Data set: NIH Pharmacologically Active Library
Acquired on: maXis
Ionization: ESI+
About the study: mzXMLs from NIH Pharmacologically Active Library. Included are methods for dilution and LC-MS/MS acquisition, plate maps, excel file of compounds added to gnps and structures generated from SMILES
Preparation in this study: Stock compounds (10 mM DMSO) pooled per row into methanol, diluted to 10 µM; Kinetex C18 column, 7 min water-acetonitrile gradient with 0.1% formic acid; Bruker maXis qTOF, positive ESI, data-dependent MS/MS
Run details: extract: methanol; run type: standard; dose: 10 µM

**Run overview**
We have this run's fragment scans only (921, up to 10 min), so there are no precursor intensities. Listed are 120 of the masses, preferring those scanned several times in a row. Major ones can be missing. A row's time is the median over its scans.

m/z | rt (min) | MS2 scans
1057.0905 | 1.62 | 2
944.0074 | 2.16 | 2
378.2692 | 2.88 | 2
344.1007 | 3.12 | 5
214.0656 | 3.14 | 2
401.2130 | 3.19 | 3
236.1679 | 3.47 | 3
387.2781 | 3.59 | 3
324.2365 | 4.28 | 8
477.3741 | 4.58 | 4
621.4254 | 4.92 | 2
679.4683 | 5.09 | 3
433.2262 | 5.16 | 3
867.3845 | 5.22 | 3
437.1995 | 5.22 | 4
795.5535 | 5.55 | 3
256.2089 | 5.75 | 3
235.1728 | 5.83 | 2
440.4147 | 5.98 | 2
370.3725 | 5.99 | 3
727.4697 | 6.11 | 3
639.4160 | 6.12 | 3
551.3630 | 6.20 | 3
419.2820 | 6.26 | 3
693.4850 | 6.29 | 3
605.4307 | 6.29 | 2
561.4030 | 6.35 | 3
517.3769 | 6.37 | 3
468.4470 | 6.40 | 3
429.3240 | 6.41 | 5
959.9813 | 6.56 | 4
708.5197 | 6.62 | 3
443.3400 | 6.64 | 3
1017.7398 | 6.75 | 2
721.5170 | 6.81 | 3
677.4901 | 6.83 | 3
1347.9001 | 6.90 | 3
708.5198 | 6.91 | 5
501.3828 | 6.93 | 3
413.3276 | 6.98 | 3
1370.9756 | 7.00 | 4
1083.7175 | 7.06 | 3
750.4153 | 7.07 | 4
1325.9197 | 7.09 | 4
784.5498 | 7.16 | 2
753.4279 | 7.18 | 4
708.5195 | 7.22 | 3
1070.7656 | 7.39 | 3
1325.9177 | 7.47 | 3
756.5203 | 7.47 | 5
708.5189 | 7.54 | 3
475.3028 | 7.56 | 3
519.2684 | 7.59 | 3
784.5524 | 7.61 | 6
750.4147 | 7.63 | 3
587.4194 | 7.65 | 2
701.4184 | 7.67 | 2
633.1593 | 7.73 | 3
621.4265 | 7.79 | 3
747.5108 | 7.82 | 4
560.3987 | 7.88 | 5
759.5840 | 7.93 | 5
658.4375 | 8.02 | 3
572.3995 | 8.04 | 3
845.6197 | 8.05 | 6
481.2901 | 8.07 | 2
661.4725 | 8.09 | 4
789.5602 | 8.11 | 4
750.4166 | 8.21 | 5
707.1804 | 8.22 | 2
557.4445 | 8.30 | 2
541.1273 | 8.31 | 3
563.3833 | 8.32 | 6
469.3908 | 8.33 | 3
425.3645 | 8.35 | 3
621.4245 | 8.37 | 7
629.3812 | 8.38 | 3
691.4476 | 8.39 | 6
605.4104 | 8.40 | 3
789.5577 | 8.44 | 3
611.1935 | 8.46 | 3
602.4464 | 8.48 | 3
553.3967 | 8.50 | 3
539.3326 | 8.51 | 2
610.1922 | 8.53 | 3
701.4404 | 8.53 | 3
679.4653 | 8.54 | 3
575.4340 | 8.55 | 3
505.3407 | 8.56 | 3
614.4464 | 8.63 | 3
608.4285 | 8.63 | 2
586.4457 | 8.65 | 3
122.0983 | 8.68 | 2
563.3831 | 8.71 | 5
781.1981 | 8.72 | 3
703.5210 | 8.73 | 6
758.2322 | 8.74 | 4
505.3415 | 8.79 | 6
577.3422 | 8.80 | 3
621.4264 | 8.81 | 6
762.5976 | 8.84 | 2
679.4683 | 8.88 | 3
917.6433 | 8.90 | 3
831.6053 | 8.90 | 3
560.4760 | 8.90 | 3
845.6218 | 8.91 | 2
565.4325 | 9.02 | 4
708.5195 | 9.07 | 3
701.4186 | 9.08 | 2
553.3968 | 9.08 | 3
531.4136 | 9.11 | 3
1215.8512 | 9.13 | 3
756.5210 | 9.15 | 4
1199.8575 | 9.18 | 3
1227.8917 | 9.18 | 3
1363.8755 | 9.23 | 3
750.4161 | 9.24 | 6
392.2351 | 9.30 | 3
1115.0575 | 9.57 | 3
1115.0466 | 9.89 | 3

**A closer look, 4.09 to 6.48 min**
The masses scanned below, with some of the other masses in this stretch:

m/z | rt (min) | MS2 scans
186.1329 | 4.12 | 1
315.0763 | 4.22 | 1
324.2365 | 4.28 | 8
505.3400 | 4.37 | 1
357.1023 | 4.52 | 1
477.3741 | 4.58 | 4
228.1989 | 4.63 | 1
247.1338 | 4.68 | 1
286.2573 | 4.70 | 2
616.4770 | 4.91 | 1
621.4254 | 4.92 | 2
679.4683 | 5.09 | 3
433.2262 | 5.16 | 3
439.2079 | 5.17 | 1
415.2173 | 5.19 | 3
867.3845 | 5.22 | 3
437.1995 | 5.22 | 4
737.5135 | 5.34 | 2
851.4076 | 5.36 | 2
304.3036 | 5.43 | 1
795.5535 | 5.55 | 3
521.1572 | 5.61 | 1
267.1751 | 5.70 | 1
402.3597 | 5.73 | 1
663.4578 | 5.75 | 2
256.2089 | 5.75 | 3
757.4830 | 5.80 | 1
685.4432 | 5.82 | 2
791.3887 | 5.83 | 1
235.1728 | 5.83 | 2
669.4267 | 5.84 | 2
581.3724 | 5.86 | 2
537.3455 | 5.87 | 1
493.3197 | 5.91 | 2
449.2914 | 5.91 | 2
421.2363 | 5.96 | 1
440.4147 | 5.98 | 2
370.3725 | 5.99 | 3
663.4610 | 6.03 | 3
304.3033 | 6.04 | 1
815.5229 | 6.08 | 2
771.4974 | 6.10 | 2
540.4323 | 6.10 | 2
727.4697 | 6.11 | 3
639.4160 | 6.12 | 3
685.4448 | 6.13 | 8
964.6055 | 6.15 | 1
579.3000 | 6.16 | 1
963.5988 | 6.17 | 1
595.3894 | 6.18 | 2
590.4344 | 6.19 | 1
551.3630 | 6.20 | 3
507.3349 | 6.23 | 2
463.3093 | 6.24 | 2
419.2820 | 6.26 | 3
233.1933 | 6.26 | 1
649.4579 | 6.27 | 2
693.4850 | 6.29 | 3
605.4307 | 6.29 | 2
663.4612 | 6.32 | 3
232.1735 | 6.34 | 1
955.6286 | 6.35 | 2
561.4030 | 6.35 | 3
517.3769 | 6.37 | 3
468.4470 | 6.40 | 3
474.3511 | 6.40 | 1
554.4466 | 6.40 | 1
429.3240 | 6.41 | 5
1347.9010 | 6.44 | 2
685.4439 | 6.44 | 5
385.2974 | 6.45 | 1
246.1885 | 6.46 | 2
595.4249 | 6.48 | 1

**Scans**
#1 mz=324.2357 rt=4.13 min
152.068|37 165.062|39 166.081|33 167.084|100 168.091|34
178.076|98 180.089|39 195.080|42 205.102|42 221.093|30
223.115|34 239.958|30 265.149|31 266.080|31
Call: Ion formula probably C22H30NO+. A better scan would help confirm this. Much of the strong signal is not assigned to this ion.

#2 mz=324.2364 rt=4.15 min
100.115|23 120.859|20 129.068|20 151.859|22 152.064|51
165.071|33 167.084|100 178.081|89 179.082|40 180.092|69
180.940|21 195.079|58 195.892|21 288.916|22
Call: Ion formula probably C22H30NO+. A better scan would help confirm this. Much of the strong signal is not assigned to this ion.

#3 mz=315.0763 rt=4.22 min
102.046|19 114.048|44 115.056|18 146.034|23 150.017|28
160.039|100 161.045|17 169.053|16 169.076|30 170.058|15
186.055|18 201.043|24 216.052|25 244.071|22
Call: Tentatively Dantrolene, O=C1N=C(O)CN1N=Cc1ccc(-c2ccc([N+](=O)[O-])cc2)o1 (C14H10N4O5, [M+H]+).
Ranked candidates for C14H10N4O5 [M+H]+:
  Dantrolene, O=C1N=C(O)CN1N=Cc1ccc(-c2ccc([N+](=O)[O-])cc2)o1: 56%
  something else: 44%

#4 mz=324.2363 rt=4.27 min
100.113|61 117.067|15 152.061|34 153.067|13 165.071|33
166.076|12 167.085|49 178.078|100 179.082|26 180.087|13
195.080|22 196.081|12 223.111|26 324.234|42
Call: Ion formula probably C22H30NO+. A better scan would help confirm this.

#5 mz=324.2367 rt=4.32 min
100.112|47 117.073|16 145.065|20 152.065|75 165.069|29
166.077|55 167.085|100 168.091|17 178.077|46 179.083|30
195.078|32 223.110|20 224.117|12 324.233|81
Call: Ion formula probably C22H30NO+.

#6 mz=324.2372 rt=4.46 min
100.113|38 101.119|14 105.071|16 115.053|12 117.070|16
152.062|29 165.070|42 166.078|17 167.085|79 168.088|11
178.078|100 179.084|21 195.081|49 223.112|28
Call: Ion formula probably C22H30NO+.

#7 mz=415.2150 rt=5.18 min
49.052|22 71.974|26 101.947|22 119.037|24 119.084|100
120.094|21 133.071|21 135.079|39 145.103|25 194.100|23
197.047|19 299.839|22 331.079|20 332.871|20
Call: Assigned product ions: 135.079 C9H11O+, 119.084 C9H11+. Ion formula probably C24H31O6+. Much of the strong signal is not assigned to this ion.

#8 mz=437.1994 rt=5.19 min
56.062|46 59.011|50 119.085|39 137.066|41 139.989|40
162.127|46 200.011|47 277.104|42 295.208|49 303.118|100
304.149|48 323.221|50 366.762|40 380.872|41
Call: Ion formula probably C24H31ClN2NaO2+. Another ion of the same compound would help confirm this.

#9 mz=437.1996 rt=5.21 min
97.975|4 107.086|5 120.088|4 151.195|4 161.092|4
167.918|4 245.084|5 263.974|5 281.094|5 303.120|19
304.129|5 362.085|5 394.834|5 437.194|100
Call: Ion formula probably C24H31ClN2NaO2+. Another ion of the same compound would help confirm this.

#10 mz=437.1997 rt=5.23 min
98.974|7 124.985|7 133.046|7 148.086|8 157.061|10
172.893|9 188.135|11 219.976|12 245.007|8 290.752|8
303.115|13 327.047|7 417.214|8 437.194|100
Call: Ion formula probably C24H31ClN2NaO2+. Another ion of the same compound would help confirm this.

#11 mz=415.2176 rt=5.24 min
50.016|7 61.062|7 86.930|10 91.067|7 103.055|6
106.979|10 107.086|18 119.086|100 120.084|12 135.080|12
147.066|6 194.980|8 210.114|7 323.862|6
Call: Ion formula probably C24H32ClN2O2+. A better scan would help confirm this.

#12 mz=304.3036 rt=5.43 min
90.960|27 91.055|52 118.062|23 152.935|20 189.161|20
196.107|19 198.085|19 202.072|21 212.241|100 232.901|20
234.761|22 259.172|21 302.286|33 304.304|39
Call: Ion formula probably C21H38N+. A better scan would help confirm this. Much of the strong signal is not assigned to this ion.

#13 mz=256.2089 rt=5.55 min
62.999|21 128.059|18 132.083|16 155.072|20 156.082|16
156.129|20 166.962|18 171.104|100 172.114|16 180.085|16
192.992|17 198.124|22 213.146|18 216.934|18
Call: Ion formula probably C18H26N+. A better scan would help confirm this. Much of the strong signal is not assigned to this ion.

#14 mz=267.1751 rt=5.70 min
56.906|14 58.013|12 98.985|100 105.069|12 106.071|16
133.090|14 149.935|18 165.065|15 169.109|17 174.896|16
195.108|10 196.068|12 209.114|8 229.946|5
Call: Ion formula probably C12H28O4P+. A better scan would help confirm this. Much of the strong signal is not assigned to this ion.

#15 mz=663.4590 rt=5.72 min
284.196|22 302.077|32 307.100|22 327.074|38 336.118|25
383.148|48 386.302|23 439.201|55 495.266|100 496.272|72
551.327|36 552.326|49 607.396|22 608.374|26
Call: Ion formula probably C42H64O4P+. Much of the strong signal is not assigned to this ion.

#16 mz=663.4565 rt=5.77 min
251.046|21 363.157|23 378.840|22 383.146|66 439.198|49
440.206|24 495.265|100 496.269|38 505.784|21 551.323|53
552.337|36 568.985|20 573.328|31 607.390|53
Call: Assigned product ions: 607.390 C38H56O4P+, 551.323 C34H48O4P+, 495.265 C30H40O4P+. Ion formula C42H64O4P+; adduct and structure open.

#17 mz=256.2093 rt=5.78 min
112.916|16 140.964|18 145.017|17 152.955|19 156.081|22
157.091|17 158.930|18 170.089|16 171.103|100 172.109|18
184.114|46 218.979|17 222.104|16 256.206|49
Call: Ion formula probably C18H26N+. A better scan would help confirm this. Much of the strong signal is not assigned to this ion.

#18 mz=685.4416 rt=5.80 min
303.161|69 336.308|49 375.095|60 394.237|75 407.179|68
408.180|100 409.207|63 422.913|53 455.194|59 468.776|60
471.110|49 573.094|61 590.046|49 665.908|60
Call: Ion formula probably C42H63NaO4P+. Another ion of the same compound would help confirm this. Much of the strong signal is not assigned to this ion.

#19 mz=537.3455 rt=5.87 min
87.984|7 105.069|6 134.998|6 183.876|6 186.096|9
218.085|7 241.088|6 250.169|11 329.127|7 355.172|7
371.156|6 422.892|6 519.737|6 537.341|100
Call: Ion formula probably C28H50NaO8+. A better scan would help confirm this.

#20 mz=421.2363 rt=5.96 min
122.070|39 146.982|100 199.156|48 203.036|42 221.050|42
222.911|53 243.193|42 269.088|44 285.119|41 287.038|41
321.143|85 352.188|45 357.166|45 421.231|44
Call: Tentatively Tri(butoxyethyl)phosphate, CCCCOCCOP(=O)(OCCOCCCC)OCCOCCCC (C18H39O7P, [M+Na]+). Much of the strong signal is not assigned to this ion.

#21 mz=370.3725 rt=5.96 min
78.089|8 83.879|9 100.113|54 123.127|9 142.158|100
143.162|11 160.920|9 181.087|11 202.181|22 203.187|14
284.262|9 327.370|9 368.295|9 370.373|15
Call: Ion formula probably C23H48NO2+. A better scan would help confirm this.

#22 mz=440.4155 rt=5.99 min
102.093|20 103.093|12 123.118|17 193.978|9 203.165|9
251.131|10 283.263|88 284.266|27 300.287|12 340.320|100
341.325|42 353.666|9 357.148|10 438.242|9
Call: C27H54NO3+; most likely C27H53NO3 as [M+H]+. No structure assigned. A better scan would help confirm this.
Ranked candidates for C27H53NO3 [M+H]+:
  CCCCCCCCCCCCCCCC(=O)OCCN1C(C)(C)CC(O)CC1(C)C (in silico): 15%
  something else: 85%

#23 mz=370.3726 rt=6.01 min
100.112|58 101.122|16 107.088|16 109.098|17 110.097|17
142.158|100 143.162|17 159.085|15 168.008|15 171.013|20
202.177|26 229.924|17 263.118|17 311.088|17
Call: Ion formula probably C23H48NO2+. A better scan would help confirm this. Much of the strong signal is not assigned to this ion.

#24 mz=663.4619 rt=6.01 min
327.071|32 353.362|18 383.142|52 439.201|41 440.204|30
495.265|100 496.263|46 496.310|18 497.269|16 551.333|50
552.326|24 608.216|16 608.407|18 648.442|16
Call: Ion formula C42H64O4P+; adduct and structure open. A better scan would help confirm this. Much of the strong signal is not assigned to this ion.

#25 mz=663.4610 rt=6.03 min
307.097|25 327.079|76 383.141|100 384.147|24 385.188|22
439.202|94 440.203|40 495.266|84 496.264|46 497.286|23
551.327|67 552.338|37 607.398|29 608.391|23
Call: Ion formula probably C42H64O4P+. A better scan would help confirm this.

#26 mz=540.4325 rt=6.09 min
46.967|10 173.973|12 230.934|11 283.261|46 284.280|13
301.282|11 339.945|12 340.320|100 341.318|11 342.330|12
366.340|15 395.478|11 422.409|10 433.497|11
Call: Ion formula probably C31H58NO6+. A better scan would help confirm this.

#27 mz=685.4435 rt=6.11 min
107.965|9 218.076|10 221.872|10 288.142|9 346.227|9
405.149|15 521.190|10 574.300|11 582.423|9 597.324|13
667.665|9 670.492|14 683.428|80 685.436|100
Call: Ion formula probably C42H63NaO4P+. Another ion of the same compound would help confirm this.

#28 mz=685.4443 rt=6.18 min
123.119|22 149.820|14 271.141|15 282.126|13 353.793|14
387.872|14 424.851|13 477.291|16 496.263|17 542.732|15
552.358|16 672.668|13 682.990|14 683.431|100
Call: Ion formula probably C42H63NaO4P+. Another ion of the same compound would help confirm this.

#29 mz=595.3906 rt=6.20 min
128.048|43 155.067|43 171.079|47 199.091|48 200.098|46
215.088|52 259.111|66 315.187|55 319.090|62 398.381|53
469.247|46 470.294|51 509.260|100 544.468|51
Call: Ion formula probably C33H55O9+. A better scan would help confirm this.

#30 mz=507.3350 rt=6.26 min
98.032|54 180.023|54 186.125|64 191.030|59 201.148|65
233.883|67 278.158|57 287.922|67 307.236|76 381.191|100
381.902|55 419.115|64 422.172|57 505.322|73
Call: Ion formula probably C29H47O7+. A better scan would help confirm this. Much of the strong signal is not assigned to this ion.

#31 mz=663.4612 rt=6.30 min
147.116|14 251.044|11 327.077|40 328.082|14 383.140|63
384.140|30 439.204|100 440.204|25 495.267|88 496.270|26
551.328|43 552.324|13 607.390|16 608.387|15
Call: Assigned product ions: 607.390 C38H56O4P+, 551.328 C34H48O4P+, 495.267 C30H40O4P+, 439.204 C26H32O4P+, 383.140 C22H24O4P+, 147.116 C11H15+. Likely Tris(2,4-di-tert-butylphenyl)phosphate, CC(C)(C)c1ccc(OP(=O)(Oc2ccc(C(C)(C)C)cc2C(C)(C)C)Oc2ccc(C(C)(C)C)cc2C(C)(C)C)c(C(C)(C)C)c1 (C42H63O4P, [M+H]+). Likely class: Organic phosphoric acids and derivatives.
Ranked candidates for C42H63O4P [M+H]+:
  Tris(2,4-di-tert-butylphenyl)phosphate, CC(C)(C)c1ccc(OP(=O)(Oc2ccc(C(C)(C)C)cc2C(C)(C)C)Oc2ccc(C(C)(C)C)cc2C(C)(C)C)c(C(C)(C)C)c1: 83%
  something else: 17%

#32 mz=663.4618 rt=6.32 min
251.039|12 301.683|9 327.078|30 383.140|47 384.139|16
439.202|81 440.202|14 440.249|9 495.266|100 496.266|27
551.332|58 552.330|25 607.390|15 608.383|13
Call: Likely Tris(2,4-di-tert-butylphenyl)phosphate, CC(C)(C)c1ccc(OP(=O)(Oc2ccc(C(C)(C)C)cc2C(C)(C)C)Oc2ccc(C(C)(C)C)cc2C(C)(C)C)c(C(C)(C)C)c1 (C42H63O4P, [M+H]+).
Ranked candidates for C42H63O4P [M+H]+:
  Tris(2,4-di-tert-butylphenyl)phosphate, CC(C)(C)c1ccc(OP(=O)(Oc2ccc(C(C)(C)C)cc2C(C)(C)C)Oc2ccc(C(C)(C)C)cc2C(C)(C)C)c(C(C)(C)C)c1: 82%
  something else: 18%

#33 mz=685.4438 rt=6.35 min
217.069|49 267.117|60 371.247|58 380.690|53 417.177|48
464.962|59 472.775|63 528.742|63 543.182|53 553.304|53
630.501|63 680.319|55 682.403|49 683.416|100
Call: Ion formula probably C42H63NaO4P+. Another ion of the same compound would help confirm this.

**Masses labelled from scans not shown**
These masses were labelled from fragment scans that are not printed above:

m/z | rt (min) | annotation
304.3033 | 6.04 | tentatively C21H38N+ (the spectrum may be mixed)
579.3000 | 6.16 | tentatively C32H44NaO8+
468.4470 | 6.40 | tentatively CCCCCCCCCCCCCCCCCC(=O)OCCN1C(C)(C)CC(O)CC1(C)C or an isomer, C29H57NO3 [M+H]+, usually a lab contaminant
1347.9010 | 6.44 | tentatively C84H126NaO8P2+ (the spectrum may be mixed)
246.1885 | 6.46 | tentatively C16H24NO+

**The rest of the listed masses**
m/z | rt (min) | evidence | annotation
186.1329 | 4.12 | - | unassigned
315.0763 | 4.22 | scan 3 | tentatively Dantrolene, C14H10N4O5 [M+H]+
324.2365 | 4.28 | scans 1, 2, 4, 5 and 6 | tentatively C22H30NO+ (the spectrum may be mixed)
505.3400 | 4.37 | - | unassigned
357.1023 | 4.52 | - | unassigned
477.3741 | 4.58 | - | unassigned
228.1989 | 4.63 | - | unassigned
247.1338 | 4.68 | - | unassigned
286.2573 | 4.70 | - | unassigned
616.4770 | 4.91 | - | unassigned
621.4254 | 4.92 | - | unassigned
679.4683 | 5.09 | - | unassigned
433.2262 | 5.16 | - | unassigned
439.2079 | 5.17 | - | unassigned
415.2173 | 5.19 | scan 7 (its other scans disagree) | tentatively C24H31O6+ (the spectrum may be mixed)
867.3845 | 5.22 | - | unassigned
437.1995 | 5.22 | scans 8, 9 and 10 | tentatively C24H31ClN2NaO2+
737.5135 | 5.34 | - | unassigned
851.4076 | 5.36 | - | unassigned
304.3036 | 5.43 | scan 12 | tentatively C21H38N+ (the spectrum may be mixed)
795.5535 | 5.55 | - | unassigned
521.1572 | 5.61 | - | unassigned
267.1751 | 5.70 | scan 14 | tentatively C12H28O4P+ (the spectrum may be mixed)
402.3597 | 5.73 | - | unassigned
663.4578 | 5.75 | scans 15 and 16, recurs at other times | tentatively C42H64O4P+ (the spectrum may be mixed) (perhaps background, or a peak's tail)
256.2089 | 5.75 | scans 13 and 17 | tentatively C18H26N+ (the spectrum may be mixed)
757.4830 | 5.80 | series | likely a PEG-type polymer or detergent, one of a series with steps of C2H4O
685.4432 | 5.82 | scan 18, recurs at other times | tentatively C42H63NaO4P+ (the spectrum may be mixed) (perhaps background, or a peak's tail)
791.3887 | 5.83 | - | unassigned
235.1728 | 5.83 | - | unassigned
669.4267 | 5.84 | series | likely a PEG-type polymer or detergent, one of a series with steps of C2H4O
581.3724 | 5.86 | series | likely a PEG-type polymer or detergent, one of a series with steps of C2H4O
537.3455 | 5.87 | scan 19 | tentatively C28H50NaO8+, in a PEG-type series, so probably a contaminant
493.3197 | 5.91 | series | likely a PEG-type polymer or detergent, one of a series with steps of C2H4O
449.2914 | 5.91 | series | likely a PEG-type polymer or detergent, one of a series with steps of C2H4O
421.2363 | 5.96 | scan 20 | tentatively Tri(butoxyethyl)phosphate, C18H39O7P [M+Na]+ (the spectrum may be mixed), usually a lab contaminant
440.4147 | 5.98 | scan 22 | probably C27H53NO3 [M+H]+
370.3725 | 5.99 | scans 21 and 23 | tentatively C23H48NO2+
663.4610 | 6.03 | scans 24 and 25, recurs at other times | probably C42H64O4P+ (the spectrum may be mixed) (perhaps background, or a peak's tail)
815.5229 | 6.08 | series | likely a PEG-type polymer or detergent, one of a series with steps of C2H4O
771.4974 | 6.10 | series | likely a PEG-type polymer or detergent, one of a series with steps of C2H4O
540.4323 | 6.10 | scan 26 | tentatively C31H58NO6+
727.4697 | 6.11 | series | likely a PEG-type polymer or detergent, one of a series with steps of C2H4O
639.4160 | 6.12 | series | likely a PEG-type polymer or detergent, one of a series with steps of C2H4O
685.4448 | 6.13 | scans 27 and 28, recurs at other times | tentatively C42H63NaO4P+ (perhaps background, or a peak's tail)
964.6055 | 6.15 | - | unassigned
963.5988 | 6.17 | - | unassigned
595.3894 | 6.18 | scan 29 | tentatively C33H55O9+, in a PEG-type series, so probably a contaminant
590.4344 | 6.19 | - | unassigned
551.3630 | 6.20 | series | likely a PEG-type polymer or detergent, one of a series with steps of C2H4O
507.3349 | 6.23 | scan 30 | tentatively C29H47O7+ (the spectrum may be mixed), in a PEG-type series, so probably a contaminant
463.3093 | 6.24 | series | likely a PEG-type polymer or detergent, one of a series with steps of C2H4O
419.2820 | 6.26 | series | likely a PEG-type polymer or detergent, one of a series with steps of C2H4O
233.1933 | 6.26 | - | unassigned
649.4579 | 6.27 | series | likely a PEG-type polymer or detergent, one of a series with steps of C2H4O
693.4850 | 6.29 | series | likely a PEG-type polymer or detergent, one of a series with steps of C2H4O
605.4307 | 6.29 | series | likely a PEG-type polymer or detergent, one of a series with steps of C2H4O
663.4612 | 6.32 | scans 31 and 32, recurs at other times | likely Tris(2,4-di-tert-butylphenyl)phosphate, C42H63O4P [M+H]+, usually a lab contaminant (perhaps background, or a peak's tail)
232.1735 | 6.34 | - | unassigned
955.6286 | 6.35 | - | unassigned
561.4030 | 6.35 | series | likely a PEG-type polymer or detergent, one of a series with steps of C2H4O
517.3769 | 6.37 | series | likely a PEG-type polymer or detergent, one of a series with steps of C2H4O
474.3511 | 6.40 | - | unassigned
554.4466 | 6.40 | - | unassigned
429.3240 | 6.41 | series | likely a PEG-type polymer or detergent, one of a series with steps of C2H4O
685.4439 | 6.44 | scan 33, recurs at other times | tentatively C42H63NaO4P+ (perhaps background, or a peak's tail)
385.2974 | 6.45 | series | likely a PEG-type polymer or detergent, one of a series with steps of C2H4O
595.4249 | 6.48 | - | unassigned